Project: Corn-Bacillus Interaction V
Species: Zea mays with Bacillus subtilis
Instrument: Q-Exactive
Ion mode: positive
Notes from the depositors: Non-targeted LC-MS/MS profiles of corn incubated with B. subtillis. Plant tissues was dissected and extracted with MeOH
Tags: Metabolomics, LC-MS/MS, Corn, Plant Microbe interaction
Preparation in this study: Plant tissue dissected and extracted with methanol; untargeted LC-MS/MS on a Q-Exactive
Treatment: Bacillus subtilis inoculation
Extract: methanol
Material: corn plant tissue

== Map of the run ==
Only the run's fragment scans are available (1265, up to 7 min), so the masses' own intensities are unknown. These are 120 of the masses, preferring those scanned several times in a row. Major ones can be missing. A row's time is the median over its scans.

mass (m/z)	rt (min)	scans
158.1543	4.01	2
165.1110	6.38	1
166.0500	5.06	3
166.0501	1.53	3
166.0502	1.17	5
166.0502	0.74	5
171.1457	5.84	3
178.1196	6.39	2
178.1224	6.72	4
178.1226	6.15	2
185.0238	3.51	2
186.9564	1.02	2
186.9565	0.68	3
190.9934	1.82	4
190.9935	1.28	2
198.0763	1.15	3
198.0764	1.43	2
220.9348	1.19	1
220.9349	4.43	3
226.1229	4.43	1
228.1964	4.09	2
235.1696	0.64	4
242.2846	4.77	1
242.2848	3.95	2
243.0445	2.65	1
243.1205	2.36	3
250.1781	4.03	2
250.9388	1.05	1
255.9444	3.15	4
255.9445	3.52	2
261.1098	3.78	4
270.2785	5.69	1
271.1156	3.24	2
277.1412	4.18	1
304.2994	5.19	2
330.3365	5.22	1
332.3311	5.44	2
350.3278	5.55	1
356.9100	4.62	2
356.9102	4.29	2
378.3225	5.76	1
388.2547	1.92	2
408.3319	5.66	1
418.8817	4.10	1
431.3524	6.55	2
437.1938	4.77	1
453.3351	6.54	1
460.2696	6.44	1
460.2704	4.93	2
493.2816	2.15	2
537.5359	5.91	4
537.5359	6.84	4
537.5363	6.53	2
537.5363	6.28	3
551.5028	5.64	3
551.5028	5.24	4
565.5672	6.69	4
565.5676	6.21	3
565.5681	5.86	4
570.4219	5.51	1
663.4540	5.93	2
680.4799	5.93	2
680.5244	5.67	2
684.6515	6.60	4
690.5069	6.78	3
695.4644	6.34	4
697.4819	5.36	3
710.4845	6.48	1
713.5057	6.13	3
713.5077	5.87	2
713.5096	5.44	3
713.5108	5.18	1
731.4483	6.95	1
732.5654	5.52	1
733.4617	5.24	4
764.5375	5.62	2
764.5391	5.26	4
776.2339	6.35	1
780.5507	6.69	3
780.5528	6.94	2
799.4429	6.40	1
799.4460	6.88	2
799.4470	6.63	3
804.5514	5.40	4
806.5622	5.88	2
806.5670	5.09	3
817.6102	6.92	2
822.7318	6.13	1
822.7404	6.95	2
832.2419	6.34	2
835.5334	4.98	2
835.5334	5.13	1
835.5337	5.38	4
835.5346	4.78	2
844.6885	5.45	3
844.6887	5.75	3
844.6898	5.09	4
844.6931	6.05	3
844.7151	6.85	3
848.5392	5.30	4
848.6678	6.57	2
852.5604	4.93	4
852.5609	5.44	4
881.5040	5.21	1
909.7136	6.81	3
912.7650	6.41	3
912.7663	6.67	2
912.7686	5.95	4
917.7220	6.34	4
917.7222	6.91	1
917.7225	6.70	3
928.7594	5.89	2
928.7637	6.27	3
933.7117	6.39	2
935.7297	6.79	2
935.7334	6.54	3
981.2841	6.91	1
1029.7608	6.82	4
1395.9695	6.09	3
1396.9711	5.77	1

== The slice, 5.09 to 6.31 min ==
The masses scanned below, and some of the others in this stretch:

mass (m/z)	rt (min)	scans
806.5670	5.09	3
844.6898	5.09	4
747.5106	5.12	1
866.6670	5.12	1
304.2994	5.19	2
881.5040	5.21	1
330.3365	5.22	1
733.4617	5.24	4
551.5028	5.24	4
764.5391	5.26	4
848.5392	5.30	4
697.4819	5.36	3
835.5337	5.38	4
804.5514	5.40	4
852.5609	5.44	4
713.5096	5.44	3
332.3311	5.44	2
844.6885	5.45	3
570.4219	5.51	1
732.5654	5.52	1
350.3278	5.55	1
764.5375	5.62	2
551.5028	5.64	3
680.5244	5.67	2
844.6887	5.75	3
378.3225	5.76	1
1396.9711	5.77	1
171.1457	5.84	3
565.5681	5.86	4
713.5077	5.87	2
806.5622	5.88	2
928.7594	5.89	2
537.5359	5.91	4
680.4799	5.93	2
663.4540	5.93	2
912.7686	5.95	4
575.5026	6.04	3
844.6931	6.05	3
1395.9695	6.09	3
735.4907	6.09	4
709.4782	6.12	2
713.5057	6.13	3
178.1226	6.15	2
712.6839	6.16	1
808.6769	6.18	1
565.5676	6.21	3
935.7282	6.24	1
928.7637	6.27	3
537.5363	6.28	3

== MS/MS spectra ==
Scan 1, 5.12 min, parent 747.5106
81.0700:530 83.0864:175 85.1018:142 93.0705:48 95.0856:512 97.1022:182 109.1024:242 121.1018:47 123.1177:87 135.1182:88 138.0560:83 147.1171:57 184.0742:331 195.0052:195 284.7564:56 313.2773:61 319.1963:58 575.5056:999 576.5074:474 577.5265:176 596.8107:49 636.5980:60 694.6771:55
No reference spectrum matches. No confident formula. Fragments with one fitting formula: 147.1171 C11H15+, 138.0560 C7H8NO2+, 123.1177 C9H15+, 97.1022 C7H13+, 95.0856 C7H11+, 85.1018 C6H13+, 83.0864 C6H11+, 81.0700 C6H9+.

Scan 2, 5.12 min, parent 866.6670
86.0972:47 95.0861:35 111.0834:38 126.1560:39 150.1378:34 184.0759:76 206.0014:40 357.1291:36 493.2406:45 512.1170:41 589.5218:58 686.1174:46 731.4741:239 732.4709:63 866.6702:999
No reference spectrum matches. No confident formula. Fragments with one fitting formula: 95.0861 C7H11+, 86.0972 C5H12N+.

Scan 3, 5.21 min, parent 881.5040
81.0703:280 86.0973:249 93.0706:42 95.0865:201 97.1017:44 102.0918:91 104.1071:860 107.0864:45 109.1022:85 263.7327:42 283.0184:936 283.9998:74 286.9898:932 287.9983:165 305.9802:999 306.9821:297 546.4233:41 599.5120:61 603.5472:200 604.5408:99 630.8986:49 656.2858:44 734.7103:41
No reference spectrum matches. No confident formula. Fragments with one fitting formula: 104.1071 C5H14NO+, 102.0918 C5H12NO+, 95.0865 C7H11+, 86.0973 C5H12N+, 81.0703 C6H9+. Commonly read as 104.1071 (choline), though other structures fit.

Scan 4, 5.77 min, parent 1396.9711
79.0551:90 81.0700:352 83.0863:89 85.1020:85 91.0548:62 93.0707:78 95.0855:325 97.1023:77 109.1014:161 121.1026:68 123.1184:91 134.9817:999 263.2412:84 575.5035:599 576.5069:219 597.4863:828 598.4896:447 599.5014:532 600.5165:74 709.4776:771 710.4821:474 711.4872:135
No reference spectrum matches. No confident formula. Fragments with one fitting formula: 109.1014 C8H13+, 95.0855 C7H11+, 93.0707 C7H9+, 91.0548 C7H7+, 85.1020 C6H13+, 83.0863 C6H11+, 81.0700 C6H9+, 79.0551 C6H7+.

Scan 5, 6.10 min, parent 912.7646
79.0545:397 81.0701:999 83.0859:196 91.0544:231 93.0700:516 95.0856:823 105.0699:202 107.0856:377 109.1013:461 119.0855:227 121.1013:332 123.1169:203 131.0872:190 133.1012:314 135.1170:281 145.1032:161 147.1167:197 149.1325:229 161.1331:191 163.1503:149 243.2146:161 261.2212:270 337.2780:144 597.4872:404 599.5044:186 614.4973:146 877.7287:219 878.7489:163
Ion formula probably C57H102NO7+.
Annotated peaks:
- 877.7287 = C57H97O6+ (loss of H2O + NH3)
- 614.4973 = C35H68NO7+
- 599.5044 = C39H67O4+
- 597.4872 = C39H65O4+
- 337.2780 = C24H35N+•
- 261.2212 = C18H29O+
- 161.1331 = C12H17+
- 149.1325 = C11H17+
- 147.1167 = C11H15+
- 135.1170 = C10H15+
- 133.1012 = C10H13+
- 123.1169 = C9H15+
- 121.1013 = C9H13+
- 119.0855 = C9H11+
- 109.1013 = C8H13+
- 107.0856 = C8H11+
- 105.0699 = C8H9+
- 95.0856 = C7H11+
- 93.0700 = C7H9+
- 91.0544 = C7H7+
- 83.0859 = C6H11+
- 81.0701 = C6H9+
- 79.0545 = C6H7+

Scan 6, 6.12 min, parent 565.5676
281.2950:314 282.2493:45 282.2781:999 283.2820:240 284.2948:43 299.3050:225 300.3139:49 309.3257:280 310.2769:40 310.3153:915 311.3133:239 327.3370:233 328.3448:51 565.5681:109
[M+H]+ of C36H72N2O2; probably N-[2-(hexadecanoylamino)ethyl]octadecanamide, CCCCCCCCCCCCCCCCCC(=O)NCCNC(=O)CCCCCCCCCCCCCCC or a near isomer. Estimated probability 0.73. Likely class: Fatty Acyls.
Annotated peaks:
- 565.5681 = C36H73N2O2+ (precursor)
- 327.3370 = C20H43N2O+
- 309.3257 = C20H41N2+
- 299.3050 = C18H39N2O+
- 284.2948 = C18H38NO+
- 282.2781 = C18H36NO+
- 281.2950 = C18H37N2+

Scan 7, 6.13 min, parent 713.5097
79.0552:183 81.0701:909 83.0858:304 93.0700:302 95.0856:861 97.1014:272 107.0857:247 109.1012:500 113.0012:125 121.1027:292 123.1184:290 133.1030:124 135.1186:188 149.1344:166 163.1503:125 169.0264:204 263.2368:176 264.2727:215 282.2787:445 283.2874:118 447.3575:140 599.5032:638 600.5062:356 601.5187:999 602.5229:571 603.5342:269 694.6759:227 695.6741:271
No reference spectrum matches. No confident formula. Fragments with one fitting formula: 109.1012 C8H13+, 107.0857 C8H11+, 97.1014 C7H13+, 95.0856 C7H11+, 93.0700 C7H9+, 83.0858 C6H11+, 81.0701 C6H9+, 79.0552 C6H7+.

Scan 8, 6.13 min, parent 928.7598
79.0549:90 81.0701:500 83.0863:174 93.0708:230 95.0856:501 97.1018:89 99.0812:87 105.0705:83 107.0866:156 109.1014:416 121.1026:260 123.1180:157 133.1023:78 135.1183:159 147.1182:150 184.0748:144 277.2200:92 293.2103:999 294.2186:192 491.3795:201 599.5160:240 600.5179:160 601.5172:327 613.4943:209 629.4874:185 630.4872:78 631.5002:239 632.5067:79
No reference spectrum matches. No confident formula. Fragments with one fitting formula: 109.1014 C8H13+, 105.0705 C8H9+, 99.0812 C6H11O+, 97.1018 C7H13+, 95.0856 C7H11+, 93.0708 C7H9+, 83.0863 C6H11+, 81.0701 C6H9+, 79.0549 C6H7+.

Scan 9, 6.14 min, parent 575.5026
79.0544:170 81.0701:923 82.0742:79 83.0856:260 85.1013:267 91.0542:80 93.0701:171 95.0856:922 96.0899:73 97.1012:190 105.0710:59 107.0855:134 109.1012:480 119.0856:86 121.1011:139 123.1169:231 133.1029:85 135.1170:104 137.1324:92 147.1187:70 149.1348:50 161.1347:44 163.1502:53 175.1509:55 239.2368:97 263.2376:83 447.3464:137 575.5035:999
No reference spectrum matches. Formula candidates: C37H67O4+, score 0.78. Under C37H67O4+: peaks explained: 447.3464 C28H47O4+, 263.2376 C18H31O+, 239.2368 C16H31O+, 137.1324 C10H17+, 135.1170 C10H15+, 123.1169 C9H15+, 121.1011 C9H13+, 119.0856 C9H11+, 109.1012 C8H13+, 107.0855 C8H11+, 97.1012 C7H13+, 95.0856 C7H11+, 93.0701 C7H9+, 91.0542 C7H7+, 85.1013 C6H13+, 83.0856 C6H11+, 81.0701 C6H9+, 79.0544 C6H7+.

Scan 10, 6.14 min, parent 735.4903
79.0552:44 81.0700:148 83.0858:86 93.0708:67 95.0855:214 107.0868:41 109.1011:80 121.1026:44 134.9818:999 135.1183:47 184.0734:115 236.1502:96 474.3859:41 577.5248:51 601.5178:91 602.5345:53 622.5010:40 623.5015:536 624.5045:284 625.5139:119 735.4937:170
Ion formula probably C40H73NaO8P+. Another ion of the same compound would help confirm this. Estimated probability 0.52.
Annotated peaks:
- 735.4937 = C40H73NaO8P+ (precursor)
- 625.5139 = C39H70NaO4+ (loss of CH3O4P)
- 134.9818 = CH5NaO4P+
- 109.1011 = C8H13+
- 95.0855 = C7H11+
- 93.0708 = C7H9+
- 83.0858 = C6H11+
- 81.0700 = C6H9+
- 79.0552 = C6H7+

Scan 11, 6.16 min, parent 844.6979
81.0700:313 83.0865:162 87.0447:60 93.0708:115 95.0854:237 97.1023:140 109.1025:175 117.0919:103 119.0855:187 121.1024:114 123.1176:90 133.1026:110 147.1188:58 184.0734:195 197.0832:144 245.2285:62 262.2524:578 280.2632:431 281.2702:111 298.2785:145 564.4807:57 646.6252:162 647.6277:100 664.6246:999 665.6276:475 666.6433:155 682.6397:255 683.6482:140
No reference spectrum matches. No confident formula. Fragments with one fitting formula: 123.1176 C9H15+, 119.0855 C9H11+, 117.0919 C6H13O2+, 95.0854 C7H11+, 93.0708 C7H9+, 87.0447 C4H7O2+, 83.0865 C6H11+, 81.0700 C6H9+.

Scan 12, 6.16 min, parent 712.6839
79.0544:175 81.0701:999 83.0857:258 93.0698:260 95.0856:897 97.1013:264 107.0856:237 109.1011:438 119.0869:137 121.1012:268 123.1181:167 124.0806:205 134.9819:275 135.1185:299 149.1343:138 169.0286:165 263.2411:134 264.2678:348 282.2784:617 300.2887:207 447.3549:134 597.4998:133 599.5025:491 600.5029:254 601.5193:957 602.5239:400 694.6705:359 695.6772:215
Ion formula probably C44H90NO5+. Estimated probability 0.63.
Annotated peaks:
- 694.6705 = C44H88NO4+ (loss of H2O)
- 300.2887 = C18H38NO2+
- 282.2784 = C18H36NO+
- 264.2678 = C18H34N+
- 121.1012 = C9H13+
- 109.1011 = C8H13+
- 107.0856 = C8H11+
- 97.1013 = C7H13+
- 95.0856 = C7H11+
- 93.0698 = C7H9+
- 83.0857 = C6H11+
- 81.0701 = C6H9+
- 79.0544 = C6H7+

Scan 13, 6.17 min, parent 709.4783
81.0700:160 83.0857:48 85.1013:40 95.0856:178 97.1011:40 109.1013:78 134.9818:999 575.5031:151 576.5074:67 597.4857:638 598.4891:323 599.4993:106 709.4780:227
C38H71NaO8P+; most likely C38H71O8P as [M+Na]+. No structure assigned. Estimated probability 0.99. Likely class: Glycerophospholipids.
Annotated peaks:
- 709.4780 = C38H71NaO8P+ (precursor)
- 599.4993 = C37H68NaO4+ (loss of CH3O4P)
- 134.9818 = CH5NaO4P+
- 109.1013 = C8H13+
- 97.1011 = C7H13+
- 95.0856 = C7H11+
- 85.1013 = C6H13+
- 83.0857 = C6H11+
- 81.0700 = C6H9+
Structure candidates for C38H71O8P [M+Na]+, most likely first:
- CCCCCC=CCC=CCCCCCCCC(=O)OC(COC(=O)CCCCCCCCCCCCCCC)COP(=O)(O)OC 0.21
- CCCC=CCC=CCCCCCCCC(=O)OC(COC(=O)CCCCCCCCCCCCCCCCC)COP(=O)(O)OC 0.04
- CCCCCC=CCC=CCCCCCCCCCC(=O)OC(COC(=O)CCCCCCCCCCCCC)COP(=O)(O)OC 0.03
- CCCCCCC=CCC=CCCCCCCCC(=O)OC(COC(=O)CCCCCCCCCCCCCC)COP(=O)(O)OC 0.03
- none of these 0.69

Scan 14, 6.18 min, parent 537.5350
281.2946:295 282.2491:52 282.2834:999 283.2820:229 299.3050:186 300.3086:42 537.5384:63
Ion formula probably C34H69N2O2+. The call may need more than this one scan. Much of the strong signal is not assigned to this ion.

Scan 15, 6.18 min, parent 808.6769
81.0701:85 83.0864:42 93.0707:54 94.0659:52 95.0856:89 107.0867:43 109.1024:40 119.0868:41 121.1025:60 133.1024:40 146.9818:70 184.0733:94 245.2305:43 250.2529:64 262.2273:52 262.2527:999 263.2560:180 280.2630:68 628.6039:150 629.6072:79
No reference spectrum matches. No confident formula. Fragments with one fitting formula: 95.0856 C7H11+, 94.0659 C6H8N+, 93.0707 C7H9+, 81.0701 C6H9+.

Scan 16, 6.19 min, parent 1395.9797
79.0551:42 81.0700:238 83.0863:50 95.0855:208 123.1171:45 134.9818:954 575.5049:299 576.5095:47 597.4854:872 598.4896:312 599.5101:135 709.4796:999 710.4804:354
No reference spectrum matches. No confident formula. Fragments with one fitting formula: 95.0855 C7H11+, 81.0700 C6H9+.

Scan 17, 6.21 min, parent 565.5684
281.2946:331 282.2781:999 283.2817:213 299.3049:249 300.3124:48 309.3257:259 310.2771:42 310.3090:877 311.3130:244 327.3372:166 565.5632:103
[M+H]+ of C36H72N2O2; probably N-[2-(hexadecanoylamino)ethyl]octadecanamide, CCCCCCCCCCCCCCCCCC(=O)NCCNC(=O)CCCCCCCCCCCCCCC or a near isomer. Estimated probability 0.73.
Annotated peaks:
- 565.5632 = C36H73N2O2+ (precursor)
- 327.3372 = C20H43N2O+
- 310.3090 = C20H40NO+
- 309.3257 = C20H41N2+
- 299.3049 = C18H39N2O+
- 282.2781 = C18H36NO+
- 281.2946 = C18H37N2+

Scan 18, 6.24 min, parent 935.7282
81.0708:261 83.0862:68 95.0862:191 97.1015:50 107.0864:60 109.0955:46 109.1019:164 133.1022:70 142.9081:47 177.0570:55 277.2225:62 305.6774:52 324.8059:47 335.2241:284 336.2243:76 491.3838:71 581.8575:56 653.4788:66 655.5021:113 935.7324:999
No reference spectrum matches. No confident formula. Fragments with one fitting formula: 133.1022 C10H13+, 109.1019 C8H13+, 107.0864 C8H11+, 97.1015 C7H13+, 95.0862 C7H11+, 83.0862 C6H11+, 81.0708 C6H9+.

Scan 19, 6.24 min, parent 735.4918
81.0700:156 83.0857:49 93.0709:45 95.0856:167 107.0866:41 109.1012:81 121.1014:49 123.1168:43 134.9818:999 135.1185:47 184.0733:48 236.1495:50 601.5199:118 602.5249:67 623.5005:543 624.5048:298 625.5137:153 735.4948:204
Ion formula probably C40H73NaO8P+. Another ion of the same compound would help confirm this. Estimated probability 0.84.
Annotated peaks:
- 735.4948 = C40H73NaO8P+ (precursor)
- 625.5137 = C39H70NaO4+ (loss of CH3O4P)
- 134.9818 = CH5NaO4P+
- 123.1168 = C9H15+
- 121.1014 = C9H13+
- 109.1012 = C8H13+
- 95.0856 = C7H11+
- 93.0709 = C7H9+
- 83.0857 = C6H11+
- 81.0700 = C6H9+

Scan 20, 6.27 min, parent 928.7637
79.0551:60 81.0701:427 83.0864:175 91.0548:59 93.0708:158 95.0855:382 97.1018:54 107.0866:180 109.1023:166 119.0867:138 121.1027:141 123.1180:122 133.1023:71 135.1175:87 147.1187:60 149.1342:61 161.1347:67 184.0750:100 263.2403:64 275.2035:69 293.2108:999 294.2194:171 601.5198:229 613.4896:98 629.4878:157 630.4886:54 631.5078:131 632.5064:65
Ion formula probably C57H102NO8+.
Annotated peaks:
- 632.5064 = C35H70NO8+
- 601.5198 = C39H69O4+
- 294.2194 = C18H30O3+•
- 293.2108 = C18H29O3+
- 184.0750 = C12H10NO+
- 135.1175 = C10H15+
- 97.1018 = C7H13+
- 95.0855 = C7H11+
- 93.0708 = C7H9+
- 91.0548 = C7H7+
- 83.0864 = C6H11+
- 81.0701 = C6H9+
- 79.0551 = C6H7+

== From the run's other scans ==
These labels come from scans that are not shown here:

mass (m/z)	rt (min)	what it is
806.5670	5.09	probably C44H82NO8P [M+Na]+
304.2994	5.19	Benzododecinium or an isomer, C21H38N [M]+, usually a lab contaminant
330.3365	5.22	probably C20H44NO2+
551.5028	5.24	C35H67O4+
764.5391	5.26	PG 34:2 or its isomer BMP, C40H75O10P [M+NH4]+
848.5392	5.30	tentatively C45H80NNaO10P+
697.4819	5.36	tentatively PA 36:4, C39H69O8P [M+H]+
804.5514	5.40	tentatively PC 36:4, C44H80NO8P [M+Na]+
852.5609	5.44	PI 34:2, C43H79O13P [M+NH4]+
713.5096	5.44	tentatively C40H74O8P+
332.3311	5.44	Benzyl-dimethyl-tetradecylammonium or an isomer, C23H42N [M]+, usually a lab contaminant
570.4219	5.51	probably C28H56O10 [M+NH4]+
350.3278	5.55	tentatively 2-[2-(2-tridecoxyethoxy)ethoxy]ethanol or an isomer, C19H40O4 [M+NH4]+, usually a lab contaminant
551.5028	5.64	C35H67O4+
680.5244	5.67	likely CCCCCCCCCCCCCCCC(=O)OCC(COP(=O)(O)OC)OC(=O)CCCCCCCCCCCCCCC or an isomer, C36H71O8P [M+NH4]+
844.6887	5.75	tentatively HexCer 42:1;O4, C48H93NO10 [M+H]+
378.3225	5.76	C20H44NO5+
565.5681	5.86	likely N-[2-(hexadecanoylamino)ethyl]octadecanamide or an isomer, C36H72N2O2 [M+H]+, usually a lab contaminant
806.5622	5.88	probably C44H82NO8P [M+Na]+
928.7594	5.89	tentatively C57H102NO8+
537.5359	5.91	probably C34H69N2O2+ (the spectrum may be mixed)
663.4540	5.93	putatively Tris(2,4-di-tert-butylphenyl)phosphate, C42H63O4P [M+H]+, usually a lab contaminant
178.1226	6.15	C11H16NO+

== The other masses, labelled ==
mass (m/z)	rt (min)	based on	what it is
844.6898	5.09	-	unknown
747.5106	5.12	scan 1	unknown
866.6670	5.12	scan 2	unknown
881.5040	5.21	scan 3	unknown
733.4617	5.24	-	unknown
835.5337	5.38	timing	probably [M+H]+ of the molecule that gives 852.5609 (PI 34:2)
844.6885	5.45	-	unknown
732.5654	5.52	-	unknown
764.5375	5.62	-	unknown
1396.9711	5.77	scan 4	unknown
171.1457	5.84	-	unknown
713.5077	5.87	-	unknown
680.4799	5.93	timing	probably [M+NH4]+ of the molecule that gives 663.4540 (putatively Tris(2,4-di-tert-butylphenyl)phosphate), usually a lab contaminant
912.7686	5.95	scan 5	tentatively C57H102NO7+
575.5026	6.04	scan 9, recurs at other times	unknown (perhaps background, or a peak's tail)
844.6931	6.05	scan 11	unknown
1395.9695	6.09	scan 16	unknown
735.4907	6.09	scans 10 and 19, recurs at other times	tentatively C40H73NaO8P+ (perhaps background, or a peak's tail)
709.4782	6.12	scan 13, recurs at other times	probably C38H71O8P [M+Na]+ (perhaps background, or a peak's tail)
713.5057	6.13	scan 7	unknown
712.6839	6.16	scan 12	tentatively C44H90NO5+
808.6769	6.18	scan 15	unknown
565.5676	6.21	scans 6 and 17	likely N-[2-(hexadecanoylamino)ethyl]octadecanamide or an isomer, C36H72N2O2 [M+H]+, usually a lab contaminant
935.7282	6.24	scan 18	unknown
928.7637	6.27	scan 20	tentatively C57H102NO8+
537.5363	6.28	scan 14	tentatively C34H69N2O2+ (the spectrum may be mixed)

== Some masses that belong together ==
- At 5.44 min, 2 masses probably come from one molecule, PI 34:2 (C43H79O13P): 852.5609 [M+NH4]+ and 835.5337 [M+H]+.
- At 5.93 min, 2 masses probably come from one molecule, putatively Tris(2,4-di-tert-butylphenyl)phosphate (C42H63O4P), usually a lab contaminant: 663.4540 [M+H]+ and 680.4799 [M+NH4]+.